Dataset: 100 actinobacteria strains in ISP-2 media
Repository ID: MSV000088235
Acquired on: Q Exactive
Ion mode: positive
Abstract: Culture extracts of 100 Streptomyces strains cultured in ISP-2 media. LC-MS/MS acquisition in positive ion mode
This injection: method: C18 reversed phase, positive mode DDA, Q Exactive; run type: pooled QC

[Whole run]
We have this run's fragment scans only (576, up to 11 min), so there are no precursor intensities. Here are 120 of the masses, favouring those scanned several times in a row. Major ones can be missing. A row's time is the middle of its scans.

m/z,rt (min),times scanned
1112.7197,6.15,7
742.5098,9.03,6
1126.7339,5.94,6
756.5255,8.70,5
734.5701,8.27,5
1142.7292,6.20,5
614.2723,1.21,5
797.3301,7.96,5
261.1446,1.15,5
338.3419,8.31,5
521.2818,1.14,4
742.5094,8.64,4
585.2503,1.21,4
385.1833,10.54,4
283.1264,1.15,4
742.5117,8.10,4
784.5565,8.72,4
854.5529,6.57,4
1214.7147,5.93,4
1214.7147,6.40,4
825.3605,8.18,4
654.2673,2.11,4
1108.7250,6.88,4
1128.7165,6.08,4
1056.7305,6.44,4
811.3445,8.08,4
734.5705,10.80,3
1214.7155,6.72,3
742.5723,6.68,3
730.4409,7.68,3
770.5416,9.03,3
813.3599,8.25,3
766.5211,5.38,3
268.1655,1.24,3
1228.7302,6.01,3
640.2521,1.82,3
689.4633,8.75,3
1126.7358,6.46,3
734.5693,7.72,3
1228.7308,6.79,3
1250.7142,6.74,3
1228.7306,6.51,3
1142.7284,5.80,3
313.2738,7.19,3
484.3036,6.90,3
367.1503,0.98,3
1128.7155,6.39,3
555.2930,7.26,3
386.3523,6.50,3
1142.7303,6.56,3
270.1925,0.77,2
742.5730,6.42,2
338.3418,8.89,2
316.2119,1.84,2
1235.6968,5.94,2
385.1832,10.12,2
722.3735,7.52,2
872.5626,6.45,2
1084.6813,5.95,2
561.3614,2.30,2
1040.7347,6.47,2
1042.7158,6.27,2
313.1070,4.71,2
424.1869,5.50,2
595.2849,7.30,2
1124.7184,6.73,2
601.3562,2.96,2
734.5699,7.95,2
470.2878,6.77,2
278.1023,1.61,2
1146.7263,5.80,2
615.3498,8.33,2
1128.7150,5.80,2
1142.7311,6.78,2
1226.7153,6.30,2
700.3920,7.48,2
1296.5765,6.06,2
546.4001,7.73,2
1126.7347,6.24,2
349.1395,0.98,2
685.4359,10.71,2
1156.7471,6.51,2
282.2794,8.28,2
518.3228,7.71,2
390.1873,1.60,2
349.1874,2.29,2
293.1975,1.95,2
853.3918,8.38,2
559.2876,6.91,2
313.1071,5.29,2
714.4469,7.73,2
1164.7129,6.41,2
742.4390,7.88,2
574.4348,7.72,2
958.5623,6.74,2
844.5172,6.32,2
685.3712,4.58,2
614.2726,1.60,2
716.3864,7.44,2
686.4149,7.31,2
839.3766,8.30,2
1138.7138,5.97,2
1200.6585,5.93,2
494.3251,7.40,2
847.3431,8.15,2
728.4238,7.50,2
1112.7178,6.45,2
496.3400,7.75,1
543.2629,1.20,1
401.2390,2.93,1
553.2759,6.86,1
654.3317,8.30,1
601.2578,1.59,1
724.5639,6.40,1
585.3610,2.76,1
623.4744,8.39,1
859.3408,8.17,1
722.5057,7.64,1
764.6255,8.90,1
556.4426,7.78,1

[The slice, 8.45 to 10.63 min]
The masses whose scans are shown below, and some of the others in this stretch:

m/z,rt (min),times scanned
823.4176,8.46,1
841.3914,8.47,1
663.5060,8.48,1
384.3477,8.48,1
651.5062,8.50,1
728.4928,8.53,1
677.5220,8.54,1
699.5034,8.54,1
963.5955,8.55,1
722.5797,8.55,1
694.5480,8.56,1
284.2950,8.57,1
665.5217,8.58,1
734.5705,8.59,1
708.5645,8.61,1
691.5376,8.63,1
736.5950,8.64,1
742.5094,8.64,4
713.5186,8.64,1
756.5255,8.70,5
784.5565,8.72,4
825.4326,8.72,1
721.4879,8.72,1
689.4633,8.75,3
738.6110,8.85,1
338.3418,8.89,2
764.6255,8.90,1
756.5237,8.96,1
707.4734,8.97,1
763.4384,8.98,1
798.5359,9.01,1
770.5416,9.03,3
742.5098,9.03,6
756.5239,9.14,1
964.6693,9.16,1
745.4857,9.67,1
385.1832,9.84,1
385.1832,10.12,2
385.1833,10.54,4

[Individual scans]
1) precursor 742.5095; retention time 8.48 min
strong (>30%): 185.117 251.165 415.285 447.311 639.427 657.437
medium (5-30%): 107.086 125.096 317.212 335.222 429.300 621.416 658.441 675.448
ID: Likely Nigericin, COC1CC(CC2CCC(C)C(C(C)C(=O)O)O2)OC2(OC(C)(C3CCC(C)(C4OC(C5OC(O)(CO)C(C)CC5C)CC4C)O3)CC2C)C1C or a close isomer (C40H68O11, [M+NH4]+).
Ranked candidates for C40H68O11 [M+NH4]+: Nigericin, COC1CC(CC2CCC(C)C(C(C)C(=O)O)O2)OC2(OC(C)(C3CCC(C)(C4OC(C5OC(O)(CO)C(C)CC5C)CC4C)O3)CC2C)C1C (0.25) | Abierixin, COC1CC(CC(O)CCC(C)C=C(C)C(=O)O)OC2(OC(C)(C3CCC(C)(C4OC(C5OC(O)(CO)C(C)CC5C)CC4C)O3)CC2C)C1C (0.10) | COC(=O)C(C)C1OC(CC2CC(O)C(C)C3(O2)OC(C)(C2CCC(C)(C4OC(C5OC(O)(CO)C(C)CC5C)CC4C)O2)CC3C)CCC1C (in silico) (0.04) | other (0.61)
Peak assignments: m/z 675.448 C39H63O9+ | m/z 657.437 C39H61O8+ | m/z 639.427 C39H59O7+ | m/z 447.311 C27H43O5+ | m/z 335.222 C20H31O4+ | m/z 317.212 C20H29O3+ | m/z 251.165 C15H23O3+ | m/z 185.117 C10H17O3+ | m/z 125.096 C8H13O+ | m/z 107.086 C8H11+

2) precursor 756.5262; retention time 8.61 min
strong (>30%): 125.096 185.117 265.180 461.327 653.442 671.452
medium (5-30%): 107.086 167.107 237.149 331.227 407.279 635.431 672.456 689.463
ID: Likely formula C41H70O11 ([M+NH4]+, ion C41H74NO11+).
Ranked candidates for C41H70O11 [M+NH4]+: COC(=O)C(C)C1OC(CC2CC(OC)C(C)C3(O2)OC(C)(C2CCC(C)(C4OC(C5OC(O)(CO)C(C)CC5C)CC4C)O2)CC3C)CCC1C (in silico) (0.06) | COC1CC(CC2CCC(C)C(C(C)C(=O)O)O2)OC2(OC(C)(C3CCC(C)(C4OC(C5OC(CO)(OC)C(C)CC5C)CC4C)O3)CC2C)C1C (0.05) | COCC1(O)OC(C2CC(C)C(C3(C)CCC(C4(C)CC(C)C5(OC(CC6CCC(C)C(C(C)C(=O)O)O6)CC(OC)C5C)O4)O3)O2)C(C)CC1C (0.04) | other (0.85)
Peak assignments: m/z 689.463 C40H65O9+ | m/z 671.452 C40H63O8+ | m/z 653.442 C40H61O7+ | m/z 461.327 C28H45O5+ | m/z 407.279 C24H39O5+ | m/z 331.227 C21H31O3+ | m/z 265.180 C16H25O3+ | m/z 237.149 C14H21O3+ | m/z 185.117 C10H17O3+ | m/z 167.107 C10H15O2+ | m/z 125.096 C8H13O+ | m/z 107.086 C8H11+

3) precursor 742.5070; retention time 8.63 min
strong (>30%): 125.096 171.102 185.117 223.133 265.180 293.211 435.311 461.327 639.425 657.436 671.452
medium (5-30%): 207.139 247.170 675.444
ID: [M+NH4]+ of C40H68O11; best candidate, uncertain: Nigericin, COC1CC(CC2CCC(C)C(C(C)C(=O)O)O2)OC2(OC(C)(C3CCC(C)(C4OC(C5OC(O)(CO)C(C)CC5C)CC4C)O3)CC2C)C1C.
Ranked candidates for C40H68O11 [M+NH4]+: Nigericin, COC1CC(CC2CCC(C)C(C(C)C(=O)O)O2)OC2(OC(C)(C3CCC(C)(C4OC(C5OC(O)(CO)C(C)CC5C)CC4C)O3)CC2C)C1C (0.51) | Abierixin, COC1CC(CC(O)CCC(C)C=C(C)C(=O)O)OC2(OC(C)(C3CCC(C)(C4OC(C5OC(O)(CO)C(C)CC5C)CC4C)O3)CC2C)C1C (0.14) | other (0.35)
Peak assignments: m/z 671.452 C40H63O8+ | m/z 657.436 C39H61O8+ | m/z 639.425 C39H59O7+ | m/z 461.327 C28H45O5+ | m/z 435.311 C26H43O5+ | m/z 293.211 C18H29O3+ | m/z 265.180 C16H25O3+ | m/z 247.170 C16H23O2+ | m/z 223.133 C13H19O3+ | m/z 207.139 C13H19O2+ | m/z 185.117 C10H17O3+ | m/z 171.102 C9H15O3+ | m/z 125.096 C8H13O+

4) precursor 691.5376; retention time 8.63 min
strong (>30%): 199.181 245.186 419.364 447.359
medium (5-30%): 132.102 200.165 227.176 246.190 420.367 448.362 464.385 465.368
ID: Ion formula probably C39H71N4O6+.
Peak assignments: m/z 465.368 C27H49N2O4+ | m/z 464.385 C27H50N3O3+ | m/z 447.359 C27H47N2O3+ | m/z 419.364 C26H47N2O2+ | m/z 245.186 C12H25N2O3+ | m/z 227.176 C12H23N2O2+ | m/z 200.165 C11H22NO2+ | m/z 199.181 C11H23N2O+ | m/z 132.102 C6H14NO2+

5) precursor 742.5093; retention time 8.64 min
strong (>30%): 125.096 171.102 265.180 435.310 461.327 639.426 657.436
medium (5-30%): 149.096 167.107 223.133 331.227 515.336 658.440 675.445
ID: [M+NH4]+ of C40H68O11; best candidate, uncertain: Nigericin, COC1CC(CC2CCC(C)C(C(C)C(=O)O)O2)OC2(OC(C)(C3CCC(C)(C4OC(C5OC(O)(CO)C(C)CC5C)CC4C)O3)CC2C)C1C.
Ranked candidates for C40H68O11 [M+NH4]+: Nigericin, COC1CC(CC2CCC(C)C(C(C)C(=O)O)O2)OC2(OC(C)(C3CCC(C)(C4OC(C5OC(O)(CO)C(C)CC5C)CC4C)O3)CC2C)C1C (0.52) | Abierixin, COC1CC(CC(O)CCC(C)C=C(C)C(=O)O)OC2(OC(C)(C3CCC(C)(C4OC(C5OC(O)(CO)C(C)CC5C)CC4C)O3)CC2C)C1C (0.14) | other (0.34)
Peak assignments: m/z 675.445 C39H63O9+ | m/z 657.436 C39H61O8+ | m/z 639.426 C39H59O7+ | m/z 461.327 C28H45O5+ | m/z 435.310 C26H43O5+ | m/z 331.227 C21H31O3+ | m/z 265.180 C16H25O3+ | m/z 223.133 C13H19O3+ | m/z 171.102 C9H15O3+ | m/z 167.107 C10H15O2+ | m/z 149.096 C10H13O+ | m/z 125.096 C8H13O+

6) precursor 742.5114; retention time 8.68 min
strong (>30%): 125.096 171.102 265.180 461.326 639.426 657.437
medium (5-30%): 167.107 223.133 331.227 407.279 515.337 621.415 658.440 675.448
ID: [M+NH4]+ of C40H68O11; best candidate, uncertain: Nigericin, COC1CC(CC2CCC(C)C(C(C)C(=O)O)O2)OC2(OC(C)(C3CCC(C)(C4OC(C5OC(O)(CO)C(C)CC5C)CC4C)O3)CC2C)C1C.
Ranked candidates for C40H68O11 [M+NH4]+: Nigericin, COC1CC(CC2CCC(C)C(C(C)C(=O)O)O2)OC2(OC(C)(C3CCC(C)(C4OC(C5OC(O)(CO)C(C)CC5C)CC4C)O3)CC2C)C1C (0.53) | Abierixin, COC1CC(CC(O)CCC(C)C=C(C)C(=O)O)OC2(OC(C)(C3CCC(C)(C4OC(C5OC(O)(CO)C(C)CC5C)CC4C)O3)CC2C)C1C (0.14) | other (0.33)
Peak assignments: m/z 675.448 C39H63O9+ | m/z 657.437 C39H61O8+ | m/z 639.426 C39H59O7+ | m/z 461.326 C28H45O5+ | m/z 407.279 C24H39O5+ | m/z 331.227 C21H31O3+ | m/z 265.180 C16H25O3+ | m/z 223.133 C13H19O3+ | m/z 171.102 C9H15O3+ | m/z 167.107 C10H15O2+ | m/z 125.096 C8H13O+

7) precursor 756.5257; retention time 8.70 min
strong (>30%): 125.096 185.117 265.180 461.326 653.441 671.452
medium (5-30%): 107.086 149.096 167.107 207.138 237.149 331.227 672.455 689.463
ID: Likely formula C41H70O11 ([M+NH4]+, ion C41H74NO11+).
Ranked candidates for C41H70O11 [M+NH4]+: COC(=O)C(C)C1OC(CC2CC(OC)C(C)C3(O2)OC(C)(C2CCC(C)(C4OC(C5OC(O)(CO)C(C)CC5C)CC4C)O2)CC3C)CCC1C (in silico) (0.06) | COC1CC(CC2CCC(C)C(C(C)C(=O)O)O2)OC2(OC(C)(C3CCC(C)(C4OC(C5OC(CO)(OC)C(C)CC5C)CC4C)O3)CC2C)C1C (0.05) | COCC1(O)OC(C2CC(C)C(C3(C)CCC(C4(C)CC(C)C5(OC(CC6CCC(C)C(C(C)C(=O)O)O6)CC(OC)C5C)O4)O3)O2)C(C)CC1C (0.04) | other (0.85)
Peak assignments: m/z 689.463 C40H65O9+ | m/z 671.452 C40H63O8+ | m/z 653.441 C40H61O7+ | m/z 461.326 C28H45O5+ | m/z 331.227 C21H31O3+ | m/z 265.180 C16H25O3+ | m/z 237.149 C14H21O3+ | m/z 207.138 C13H19O2+ | m/z 185.117 C10H17O3+ | m/z 167.107 C10H15O2+ | m/z 149.096 C10H13O+ | m/z 125.096 C8H13O+ | m/z 107.086 C8H11+

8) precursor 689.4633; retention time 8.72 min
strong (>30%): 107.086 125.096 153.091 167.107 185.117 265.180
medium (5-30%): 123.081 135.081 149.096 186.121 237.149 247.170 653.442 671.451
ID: Likely formula C40H64O9 ([M+H]+, ion C40H65O9+).
Peak assignments: m/z 671.451 C40H63O8+ | m/z 653.442 C40H61O7+ | m/z 265.180 C16H25O3+ | m/z 247.170 C16H23O2+ | m/z 237.149 C14H21O3+ | m/z 185.117 C10H17O3+ | m/z 167.107 C10H15O2+ | m/z 153.091 C9H13O2+ | m/z 149.096 C10H13O+ | m/z 135.081 C9H11O+ | m/z 125.096 C8H13O+ | m/z 123.081 C8H11O+ | m/z 107.086 C8H11+

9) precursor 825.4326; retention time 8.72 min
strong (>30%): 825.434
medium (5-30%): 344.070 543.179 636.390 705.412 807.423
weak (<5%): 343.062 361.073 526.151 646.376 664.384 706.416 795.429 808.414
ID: Neutral losses: H2O to 807.423. Formula: undetermined. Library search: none.

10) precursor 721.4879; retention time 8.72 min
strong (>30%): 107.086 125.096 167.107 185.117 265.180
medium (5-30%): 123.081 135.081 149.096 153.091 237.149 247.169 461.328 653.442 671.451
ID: Comes out with scan 2, and together they fit one molecule, C41H70O11, as [M+NH4]+ there and [M+H-H2O]+ here. That would make the ion C41H69O10+.
Ranked candidates for C41H68O10 [M+H]+: COC(=O)C(C)C1OC(CC2CC(OC)C(C)C3(O2)OC(C)(C2CCC(C)(C4OC(C5OC(C=O)C(C)CC5C)CC4C)O2)CC3C)CCC1C (in silico) (0.10) | other (0.90)
Peak assignments: m/z 671.451 C40H63O8+ | m/z 653.442 C40H61O7+ | m/z 461.328 C28H45O5+ | m/z 265.180 C16H25O3+ | m/z 247.169 C16H23O2+ | m/z 237.149 C14H21O3+ | m/z 185.117 C10H17O3+ | m/z 167.107 C10H15O2+ | m/z 153.091 C9H13O2+ | m/z 149.096 C10H13O+ | m/z 135.081 C9H11O+ | m/z 125.096 C8H13O+ | m/z 123.081 C8H11O+ | m/z 107.086 C8H11+

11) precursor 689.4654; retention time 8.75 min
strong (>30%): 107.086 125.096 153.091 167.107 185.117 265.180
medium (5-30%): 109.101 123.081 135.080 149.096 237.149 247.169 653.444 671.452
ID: Likely formula C40H64O9 ([M+H]+, ion C40H65O9+).
Peak assignments: m/z 671.452 C40H63O8+ | m/z 653.444 C40H61O7+ | m/z 265.180 C16H25O3+ | m/z 247.169 C16H23O2+ | m/z 237.149 C14H21O3+ | m/z 185.117 C10H17O3+ | m/z 167.107 C10H15O2+ | m/z 153.091 C9H13O2+ | m/z 149.096 C10H13O+ | m/z 135.080 C9H11O+ | m/z 125.096 C8H13O+ | m/z 123.081 C8H11O+ | m/z 109.101 C8H13+ | m/z 107.086 C8H11+

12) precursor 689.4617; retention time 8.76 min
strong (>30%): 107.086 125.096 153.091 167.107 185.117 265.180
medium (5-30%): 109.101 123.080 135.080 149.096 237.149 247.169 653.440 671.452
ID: Likely formula C40H64O9 ([M+H]+, ion C40H65O9+).
Peak assignments: m/z 671.452 C40H63O8+ | m/z 653.440 C40H61O7+ | m/z 265.180 C16H25O3+ | m/z 247.169 C16H23O2+ | m/z 237.149 C14H21O3+ | m/z 185.117 C10H17O3+ | m/z 167.107 C10H15O2+ | m/z 153.091 C9H13O2+ | m/z 149.096 C10H13O+ | m/z 135.080 C9H11O+ | m/z 125.096 C8H13O+ | m/z 123.080 C8H11O+ | m/z 109.101 C8H13+ | m/z 107.086 C8H11+

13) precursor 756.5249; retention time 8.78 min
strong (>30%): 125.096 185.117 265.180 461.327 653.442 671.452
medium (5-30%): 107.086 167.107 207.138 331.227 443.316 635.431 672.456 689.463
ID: Likely formula C41H70O11 ([M+NH4]+, ion C41H74NO11+).
Ranked candidates for C41H70O11 [M+NH4]+: COC(=O)C(C)C1OC(CC2CC(OC)C(C)C3(O2)OC(C)(C2CCC(C)(C4OC(C5OC(O)(CO)C(C)CC5C)CC4C)O2)CC3C)CCC1C (in silico) (0.06) | COC1CC(CC2CCC(C)C(C(C)C(=O)O)O2)OC2(OC(C)(C3CCC(C)(C4OC(C5OC(CO)(OC)C(C)CC5C)CC4C)O3)CC2C)C1C (0.05) | COCC1(O)OC(C2CC(C)C(C3(C)CCC(C4(C)CC(C)C5(OC(CC6CCC(C)C(C(C)C(=O)O)O6)CC(OC)C5C)O4)O3)O2)C(C)CC1C (0.04) | other (0.85)
Peak assignments: m/z 689.463 C40H65O9+ | m/z 671.452 C40H63O8+ | m/z 653.442 C40H61O7+ | m/z 461.327 C28H45O5+ | m/z 331.227 C21H31O3+ | m/z 265.180 C16H25O3+ | m/z 207.138 C13H19O2+ | m/z 185.117 C10H17O3+ | m/z 167.107 C10H15O2+ | m/z 125.096 C8H13O+ | m/z 107.086 C8H11+

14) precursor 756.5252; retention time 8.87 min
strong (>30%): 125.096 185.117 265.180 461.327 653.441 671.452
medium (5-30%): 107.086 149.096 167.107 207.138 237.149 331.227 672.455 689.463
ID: Likely formula C41H70O11 ([M+NH4]+, ion C41H74NO11+).
Ranked candidates for C41H70O11 [M+NH4]+: COC(=O)C(C)C1OC(CC2CC(OC)C(C)C3(O2)OC(C)(C2CCC(C)(C4OC(C5OC(O)(CO)C(C)CC5C)CC4C)O2)CC3C)CCC1C (in silico) (0.06) | COC1CC(CC2CCC(C)C(C(C)C(=O)O)O2)OC2(OC(C)(C3CCC(C)(C4OC(C5OC(CO)(OC)C(C)CC5C)CC4C)O3)CC2C)C1C (0.05) | COCC1(O)OC(C2CC(C)C(C3(C)CCC(C4(C)CC(C)C5(OC(CC6CCC(C)C(C(C)C(=O)O)O6)CC(OC)C5C)O4)O3)O2)C(C)CC1C (0.04) | other (0.85)
Peak assignments: m/z 689.463 C40H65O9+ | m/z 671.452 C40H63O8+ | m/z 653.441 C40H61O7+ | m/z 461.327 C28H45O5+ | m/z 331.227 C21H31O3+ | m/z 265.180 C16H25O3+ | m/z 237.149 C14H21O3+ | m/z 207.138 C13H19O2+ | m/z 185.117 C10H17O3+ | m/z 167.107 C10H15O2+ | m/z 149.096 C10H13O+ | m/z 125.096 C8H13O+ | m/z 107.086 C8H11+

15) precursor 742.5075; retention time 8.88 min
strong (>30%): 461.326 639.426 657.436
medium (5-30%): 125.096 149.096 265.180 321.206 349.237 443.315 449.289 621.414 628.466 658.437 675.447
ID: [M+NH4]+ of C40H68O11; best candidate, uncertain: Nigericin, COC1CC(CC2CCC(C)C(C(C)C(=O)O)O2)OC2(OC(C)(C3CCC(C)(C4OC(C5OC(O)(CO)C(C)CC5C)CC4C)O3)CC2C)C1C.
Ranked candidates for C40H68O11 [M+NH4]+: Nigericin, COC1CC(CC2CCC(C)C(C(C)C(=O)O)O2)OC2(OC(C)(C3CCC(C)(C4OC(C5OC(O)(CO)C(C)CC5C)CC4C)O3)CC2C)C1C (0.53) | Abierixin, COC1CC(CC(O)CCC(C)C=C(C)C(=O)O)OC2(OC(C)(C3CCC(C)(C4OC(C5OC(O)(CO)C(C)CC5C)CC4C)O3)CC2C)C1C (0.14) | other (0.33)
Peak assignments: m/z 675.447 C39H63O9+ | m/z 657.436 C39H61O8+ | m/z 639.426 C39H59O7+ | m/z 628.466 C31H66NO11+ | m/z 461.326 C28H45O5+ | m/z 449.289 C26H41O6+ | m/z 349.237 C21H33O4+ | m/z 321.206 C19H29O4+ | m/z 265.180 C16H25O3+ | m/z 149.096 C10H13O+ | m/z 125.096 C8H13O+

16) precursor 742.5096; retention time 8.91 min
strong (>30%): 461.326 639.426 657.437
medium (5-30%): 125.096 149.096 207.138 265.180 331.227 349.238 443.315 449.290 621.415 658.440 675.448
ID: [M+NH4]+ of C40H68O11; best candidate, uncertain: Nigericin, COC1CC(CC2CCC(C)C(C(C)C(=O)O)O2)OC2(OC(C)(C3CCC(C)(C4OC(C5OC(O)(CO)C(C)CC5C)CC4C)O3)CC2C)C1C.
Ranked candidates for C40H68O11 [M+NH4]+: Nigericin, COC1CC(CC2CCC(C)C(C(C)C(=O)O)O2)OC2(OC(C)(C3CCC(C)(C4OC(C5OC(O)(CO)C(C)CC5C)CC4C)O3)CC2C)C1C (0.54) | Abierixin, COC1CC(CC(O)CCC(C)C=C(C)C(=O)O)OC2(OC(C)(C3CCC(C)(C4OC(C5OC(O)(CO)C(C)CC5C)CC4C)O3)CC2C)C1C (0.14) | other (0.32)
Peak assignments: m/z 675.448 C39H63O9+ | m/z 657.437 C39H61O8+ | m/z 639.426 C39H59O7+ | m/z 461.326 C28H45O5+ | m/z 449.290 C26H41O6+ | m/z 349.238 C21H33O4+ | m/z 331.227 C21H31O3+ | m/z 265.180 C16H25O3+ | m/z 207.138 C13H19O2+ | m/z 149.096 C10H13O+ | m/z 125.096 C8H13O+

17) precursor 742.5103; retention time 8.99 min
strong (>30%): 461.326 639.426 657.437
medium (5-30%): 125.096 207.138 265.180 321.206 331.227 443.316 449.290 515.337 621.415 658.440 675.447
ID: [M+NH4]+ of C40H68O11; best candidate, uncertain: Nigericin, COC1CC(CC2CCC(C)C(C(C)C(=O)O)O2)OC2(OC(C)(C3CCC(C)(C4OC(C5OC(O)(CO)C(C)CC5C)CC4C)O3)CC2C)C1C.
Ranked candidates for C40H68O11 [M+NH4]+: Nigericin, COC1CC(CC2CCC(C)C(C(C)C(=O)O)O2)OC2(OC(C)(C3CCC(C)(C4OC(C5OC(O)(CO)C(C)CC5C)CC4C)O3)CC2C)C1C (0.54) | Abierixin, COC1CC(CC(O)CCC(C)C=C(C)C(=O)O)OC2(OC(C)(C3CCC(C)(C4OC(C5OC(O)(CO)C(C)CC5C)CC4C)O3)CC2C)C1C (0.14) | other (0.32)
Peak assignments: m/z 675.447 C39H63O9+ | m/z 657.437 C39H61O8+ | m/z 639.426 C39H59O7+ | m/z 461.326 C28H45O5+ | m/z 449.290 C26H41O6+ | m/z 331.227 C21H31O3+ | m/z 321.206 C19H29O4+ | m/z 265.180 C16H25O3+ | m/z 207.138 C13H19O2+ | m/z 125.096 C8H13O+

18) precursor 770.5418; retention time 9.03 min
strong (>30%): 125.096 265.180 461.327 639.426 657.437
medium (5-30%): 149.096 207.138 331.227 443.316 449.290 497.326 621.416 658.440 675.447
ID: Likely formula C42H72O11 ([M+NH4]+, ion C42H76NO11+).
Peak assignments: m/z 675.447 C39H63O9+ | m/z 657.437 C39H61O8+ | m/z 639.426 C39H59O7+ | m/z 461.327 C28H45O5+ | m/z 449.290 C26H41O6+ | m/z 331.227 C21H31O3+ | m/z 265.180 C16H25O3+ | m/z 207.138 C13H19O2+ | m/z 149.096 C10H13O+ | m/z 125.096 C8H13O+

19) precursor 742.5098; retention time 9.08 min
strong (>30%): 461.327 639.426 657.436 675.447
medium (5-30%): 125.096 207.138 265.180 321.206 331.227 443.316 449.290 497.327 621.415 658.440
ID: [M+NH4]+ of C40H68O11; best candidate, uncertain: Nigericin, COC1CC(CC2CCC(C)C(C(C)C(=O)O)O2)OC2(OC(C)(C3CCC(C)(C4OC(C5OC(O)(CO)C(C)CC5C)CC4C)O3)CC2C)C1C.
Ranked candidates for C40H68O11 [M+NH4]+: Nigericin, COC1CC(CC2CCC(C)C(C(C)C(=O)O)O2)OC2(OC(C)(C3CCC(C)(C4OC(C5OC(O)(CO)C(C)CC5C)CC4C)O3)CC2C)C1C (0.54) | Abierixin, COC1CC(CC(O)CCC(C)C=C(C)C(=O)O)OC2(OC(C)(C3CCC(C)(C4OC(C5OC(O)(CO)C(C)CC5C)CC4C)O3)CC2C)C1C (0.14) | other (0.32)
Peak assignments: m/z 675.447 C39H63O9+ | m/z 657.436 C39H61O8+ | m/z 639.426 C39H59O7+ | m/z 461.327 C28H45O5+ | m/z 449.290 C26H41O6+ | m/z 331.227 C21H31O3+ | m/z 321.206 C19H29O4+ | m/z 265.180 C16H25O3+ | m/z 207.138 C13H19O2+ | m/z 125.096 C8H13O+

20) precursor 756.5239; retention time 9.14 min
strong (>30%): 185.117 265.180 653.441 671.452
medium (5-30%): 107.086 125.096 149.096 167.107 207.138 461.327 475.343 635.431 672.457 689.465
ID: Likely formula C41H70O11 ([M+NH4]+, ion C41H74NO11+).
Ranked candidates for C41H70O11 [M+NH4]+: COC(=O)C(C)C1OC(CC2CC(OC)C(C)C3(O2)OC(C)(C2CCC(C)(C4OC(C5OC(O)(CO)C(C)CC5C)CC4C)O2)CC3C)CCC1C (in silico) (0.06) | COC1CC(CC2CCC(C)C(C(C)C(=O)O)O2)OC2(OC(C)(C3CCC(C)(C4OC(C5OC(CO)(OC)C(C)CC5C)CC4C)O3)CC2C)C1C (0.05) | COCC1(O)OC(C2CC(C)C(C3(C)CCC(C4(C)CC(C)C5(OC(CC6CCC(C)C(C(C)C(=O)O)O6)CC(OC)C5C)O4)O3)O2)C(C)CC1C (0.04) | other (0.85)
Peak assignments: m/z 689.465 C40H65O9+ | m/z 671.452 C40H63O8+ | m/z 653.441 C40H61O7+ | m/z 475.343 C29H47O5+ | m/z 461.327 C28H45O5+ | m/z 265.180 C16H25O3+ | m/z 207.138 C13H19O2+ | m/z 185.117 C10H17O3+ | m/z 167.107 C10H15O2+ | m/z 149.096 C10H13O+ | m/z 125.096 C8H13O+ | m/z 107.086 C8H11+

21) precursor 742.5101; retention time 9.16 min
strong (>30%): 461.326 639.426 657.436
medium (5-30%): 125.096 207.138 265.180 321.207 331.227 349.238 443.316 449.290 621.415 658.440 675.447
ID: [M+NH4]+ of C40H68O11; best candidate, uncertain: Nigericin, COC1CC(CC2CCC(C)C(C(C)C(=O)O)O2)OC2(OC(C)(C3CCC(C)(C4OC(C5OC(O)(CO)C(C)CC5C)CC4C)O3)CC2C)C1C.
Ranked candidates for C40H68O11 [M+NH4]+: Nigericin, COC1CC(CC2CCC(C)C(C(C)C(=O)O)O2)OC2(OC(C)(C3CCC(C)(C4OC(C5OC(O)(CO)C(C)CC5C)CC4C)O3)CC2C)C1C (0.54) | Abierixin, COC1CC(CC(O)CCC(C)C=C(C)C(=O)O)OC2(OC(C)(C3CCC(C)(C4OC(C5OC(O)(CO)C(C)CC5C)CC4C)O3)CC2C)C1C (0.14) | other (0.32)
Peak assignments: m/z 675.447 C39H63O9+ | m/z 657.436 C39H61O8+ | m/z 639.426 C39H59O7+ | m/z 461.326 C28H45O5+ | m/z 449.290 C26H41O6+ | m/z 349.238 C21H33O4+ | m/z 331.227 C21H31O3+ | m/z 321.207 C19H29O4+ | m/z 265.180 C16H25O3+ | m/z 207.138 C13H19O2+ | m/z 125.096 C8H13O+

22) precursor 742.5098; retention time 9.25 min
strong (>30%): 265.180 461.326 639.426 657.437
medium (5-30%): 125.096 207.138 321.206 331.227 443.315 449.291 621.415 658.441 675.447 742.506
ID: [M+NH4]+ of C40H68O11; best candidate, uncertain: Nigericin, COC1CC(CC2CCC(C)C(C(C)C(=O)O)O2)OC2(OC(C)(C3CCC(C)(C4OC(C5OC(O)(CO)C(C)CC5C)CC4C)O3)CC2C)C1C.
Ranked candidates for C40H68O11 [M+NH4]+: Nigericin, COC1CC(CC2CCC(C)C(C(C)C(=O)O)O2)OC2(OC(C)(C3CCC(C)(C4OC(C5OC(O)(CO)C(C)CC5C)CC4C)O3)CC2C)C1C (0.54) | Abierixin, COC1CC(CC(O)CCC(C)C=C(C)C(=O)O)OC2(OC(C)(C3CCC(C)(C4OC(C5OC(O)(CO)C(C)CC5C)CC4C)O3)CC2C)C1C (0.14) | other (0.32)
Peak assignments: m/z 742.506 C40H72NO11+ (precursor) | m/z 675.447 C39H63O9+ | m/z 657.437 C39H61O8+ | m/z 639.426 C39H59O7+ | m/z 461.326 C28H45O5+ | m/z 449.291 C26H41O6+ | m/z 331.227 C21H31O3+ | m/z 321.206 C19H29O4+ | m/z 265.180 C16H25O3+ | m/z 207.138 C13H19O2+ | m/z 125.096 C8H13O+

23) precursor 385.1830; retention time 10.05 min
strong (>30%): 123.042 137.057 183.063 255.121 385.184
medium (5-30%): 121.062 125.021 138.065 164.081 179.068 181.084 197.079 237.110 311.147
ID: Ion formula probably C17H30NaO8+.
Peak assignments: m/z 385.184 C17H30NaO8+ (precursor) | m/z 311.147 C14H24NaO6+ | m/z 255.121 C11H20NaO5+ | m/z 237.110 C11H18NaO4+ | m/z 197.079 C8H14NaO4+ | m/z 183.063 C7H12NaO4+ | m/z 181.084 C8H14NaO3+ | m/z 179.068 C8H12NaO3+ | m/z 137.057 C6H10NaO2+ | m/z 125.021 C4H6NaO3+ | m/z 123.042 C5H8NaO2+ | m/z 121.062 C6H10NaO+

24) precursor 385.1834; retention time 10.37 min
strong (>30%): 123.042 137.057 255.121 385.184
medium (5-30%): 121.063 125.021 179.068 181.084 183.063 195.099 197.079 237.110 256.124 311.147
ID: Ion formula probably C17H30NaO8+.
Peak assignments: m/z 385.184 C17H30NaO8+ (precursor) | m/z 311.147 C14H24NaO6+ | m/z 255.121 C11H20NaO5+ | m/z 237.110 C11H18NaO4+ | m/z 197.079 C8H14NaO4+ | m/z 195.099 C9H16NaO3+ | m/z 183.063 C7H12NaO4+ | m/z 181.084 C8H14NaO3+ | m/z 179.068 C8H12NaO3+ | m/z 137.057 C6H10NaO2+ | m/z 125.021 C4H6NaO3+ | m/z 123.042 C5H8NaO2+ | m/z 121.063 C6H10NaO+

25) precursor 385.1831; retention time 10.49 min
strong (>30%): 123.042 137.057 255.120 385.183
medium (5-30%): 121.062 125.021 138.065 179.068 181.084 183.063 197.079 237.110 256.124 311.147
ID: Ion formula probably C17H30NaO8+.
Peak assignments: m/z 385.183 C17H30NaO8+ (precursor) | m/z 311.147 C14H24NaO6+ | m/z 255.120 C11H20NaO5+ | m/z 237.110 C11H18NaO4+ | m/z 197.079 C8H14NaO4+ | m/z 183.063 C7H12NaO4+ | m/z 181.084 C8H14NaO3+ | m/z 179.068 C8H12NaO3+ | m/z 137.057 C6H10NaO2+ | m/z 125.021 C4H6NaO3+ | m/z 123.042 C5H8NaO2+ | m/z 121.062 C6H10NaO+

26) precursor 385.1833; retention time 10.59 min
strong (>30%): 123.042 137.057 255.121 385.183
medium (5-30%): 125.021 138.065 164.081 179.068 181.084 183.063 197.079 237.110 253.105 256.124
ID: Ion formula probably C17H30NaO8+.
Peak assignments: m/z 385.183 C17H30NaO8+ (precursor) | m/z 255.121 C11H20NaO5+ | m/z 253.105 C11H18NaO5+ | m/z 237.110 C11H18NaO4+ | m/z 197.079 C8H14NaO4+ | m/z 183.063 C7H12NaO4+ | m/z 181.084 C8H14NaO3+ | m/z 179.068 C8H12NaO3+ | m/z 137.057 C6H10NaO2+ | m/z 125.021 C4H6NaO3+ | m/z 123.042 C5H8NaO2+

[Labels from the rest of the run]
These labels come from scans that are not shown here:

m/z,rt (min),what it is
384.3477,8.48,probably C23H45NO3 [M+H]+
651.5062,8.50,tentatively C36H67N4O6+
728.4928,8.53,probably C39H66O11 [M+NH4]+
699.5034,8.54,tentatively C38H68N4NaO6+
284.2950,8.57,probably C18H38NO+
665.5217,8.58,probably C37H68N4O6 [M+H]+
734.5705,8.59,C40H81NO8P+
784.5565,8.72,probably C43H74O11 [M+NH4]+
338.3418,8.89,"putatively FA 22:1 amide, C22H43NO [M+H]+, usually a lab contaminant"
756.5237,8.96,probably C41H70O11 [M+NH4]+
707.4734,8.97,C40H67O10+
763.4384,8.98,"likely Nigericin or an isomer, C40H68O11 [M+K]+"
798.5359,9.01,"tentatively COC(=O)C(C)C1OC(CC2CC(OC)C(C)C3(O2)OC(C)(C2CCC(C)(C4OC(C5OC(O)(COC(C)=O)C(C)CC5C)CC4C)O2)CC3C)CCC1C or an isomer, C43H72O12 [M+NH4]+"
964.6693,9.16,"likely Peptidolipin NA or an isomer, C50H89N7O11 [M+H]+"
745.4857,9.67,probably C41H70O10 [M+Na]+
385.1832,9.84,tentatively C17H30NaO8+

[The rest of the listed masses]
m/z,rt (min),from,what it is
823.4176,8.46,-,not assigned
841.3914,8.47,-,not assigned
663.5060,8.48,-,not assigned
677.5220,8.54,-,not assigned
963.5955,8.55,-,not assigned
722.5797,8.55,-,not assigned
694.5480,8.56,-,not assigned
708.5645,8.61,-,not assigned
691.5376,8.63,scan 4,tentatively C39H71N4O6+
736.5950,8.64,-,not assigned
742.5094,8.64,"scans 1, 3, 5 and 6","likely Nigericin or an isomer, C40H68O11 [M+NH4]+"
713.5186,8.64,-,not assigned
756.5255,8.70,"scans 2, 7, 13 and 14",probably C41H70O11 [M+NH4]+
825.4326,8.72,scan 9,not assigned
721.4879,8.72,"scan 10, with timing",probably [M+H-H2O]+ of the molecule that gives 756.5255 (C41H70O11)
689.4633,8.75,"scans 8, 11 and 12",probably C40H64O9 [M+H]+
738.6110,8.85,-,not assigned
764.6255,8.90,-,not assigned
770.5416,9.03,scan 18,probably C42H72O11 [M+NH4]+
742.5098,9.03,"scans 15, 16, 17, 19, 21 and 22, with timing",probably [M+NH4]+ of the molecule that gives 763.4384 (likely Nigericin or an isomer)
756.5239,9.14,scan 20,probably C41H70O11 [M+NH4]+
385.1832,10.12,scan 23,tentatively C17H30NaO8+
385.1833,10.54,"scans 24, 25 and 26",tentatively C17H30NaO8+

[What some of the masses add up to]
- At 8.70 min, 2 masses probably come from one molecule, C41H70O11: 756.5255 [M+NH4]+ and 721.4879 [M+H-H2O]+.
- At 8.98 min, 2 masses probably come from one molecule, likely Nigericin or an isomer (C40H68O11): 763.4384 [M+K]+ and 742.5098 [M+NH4]+.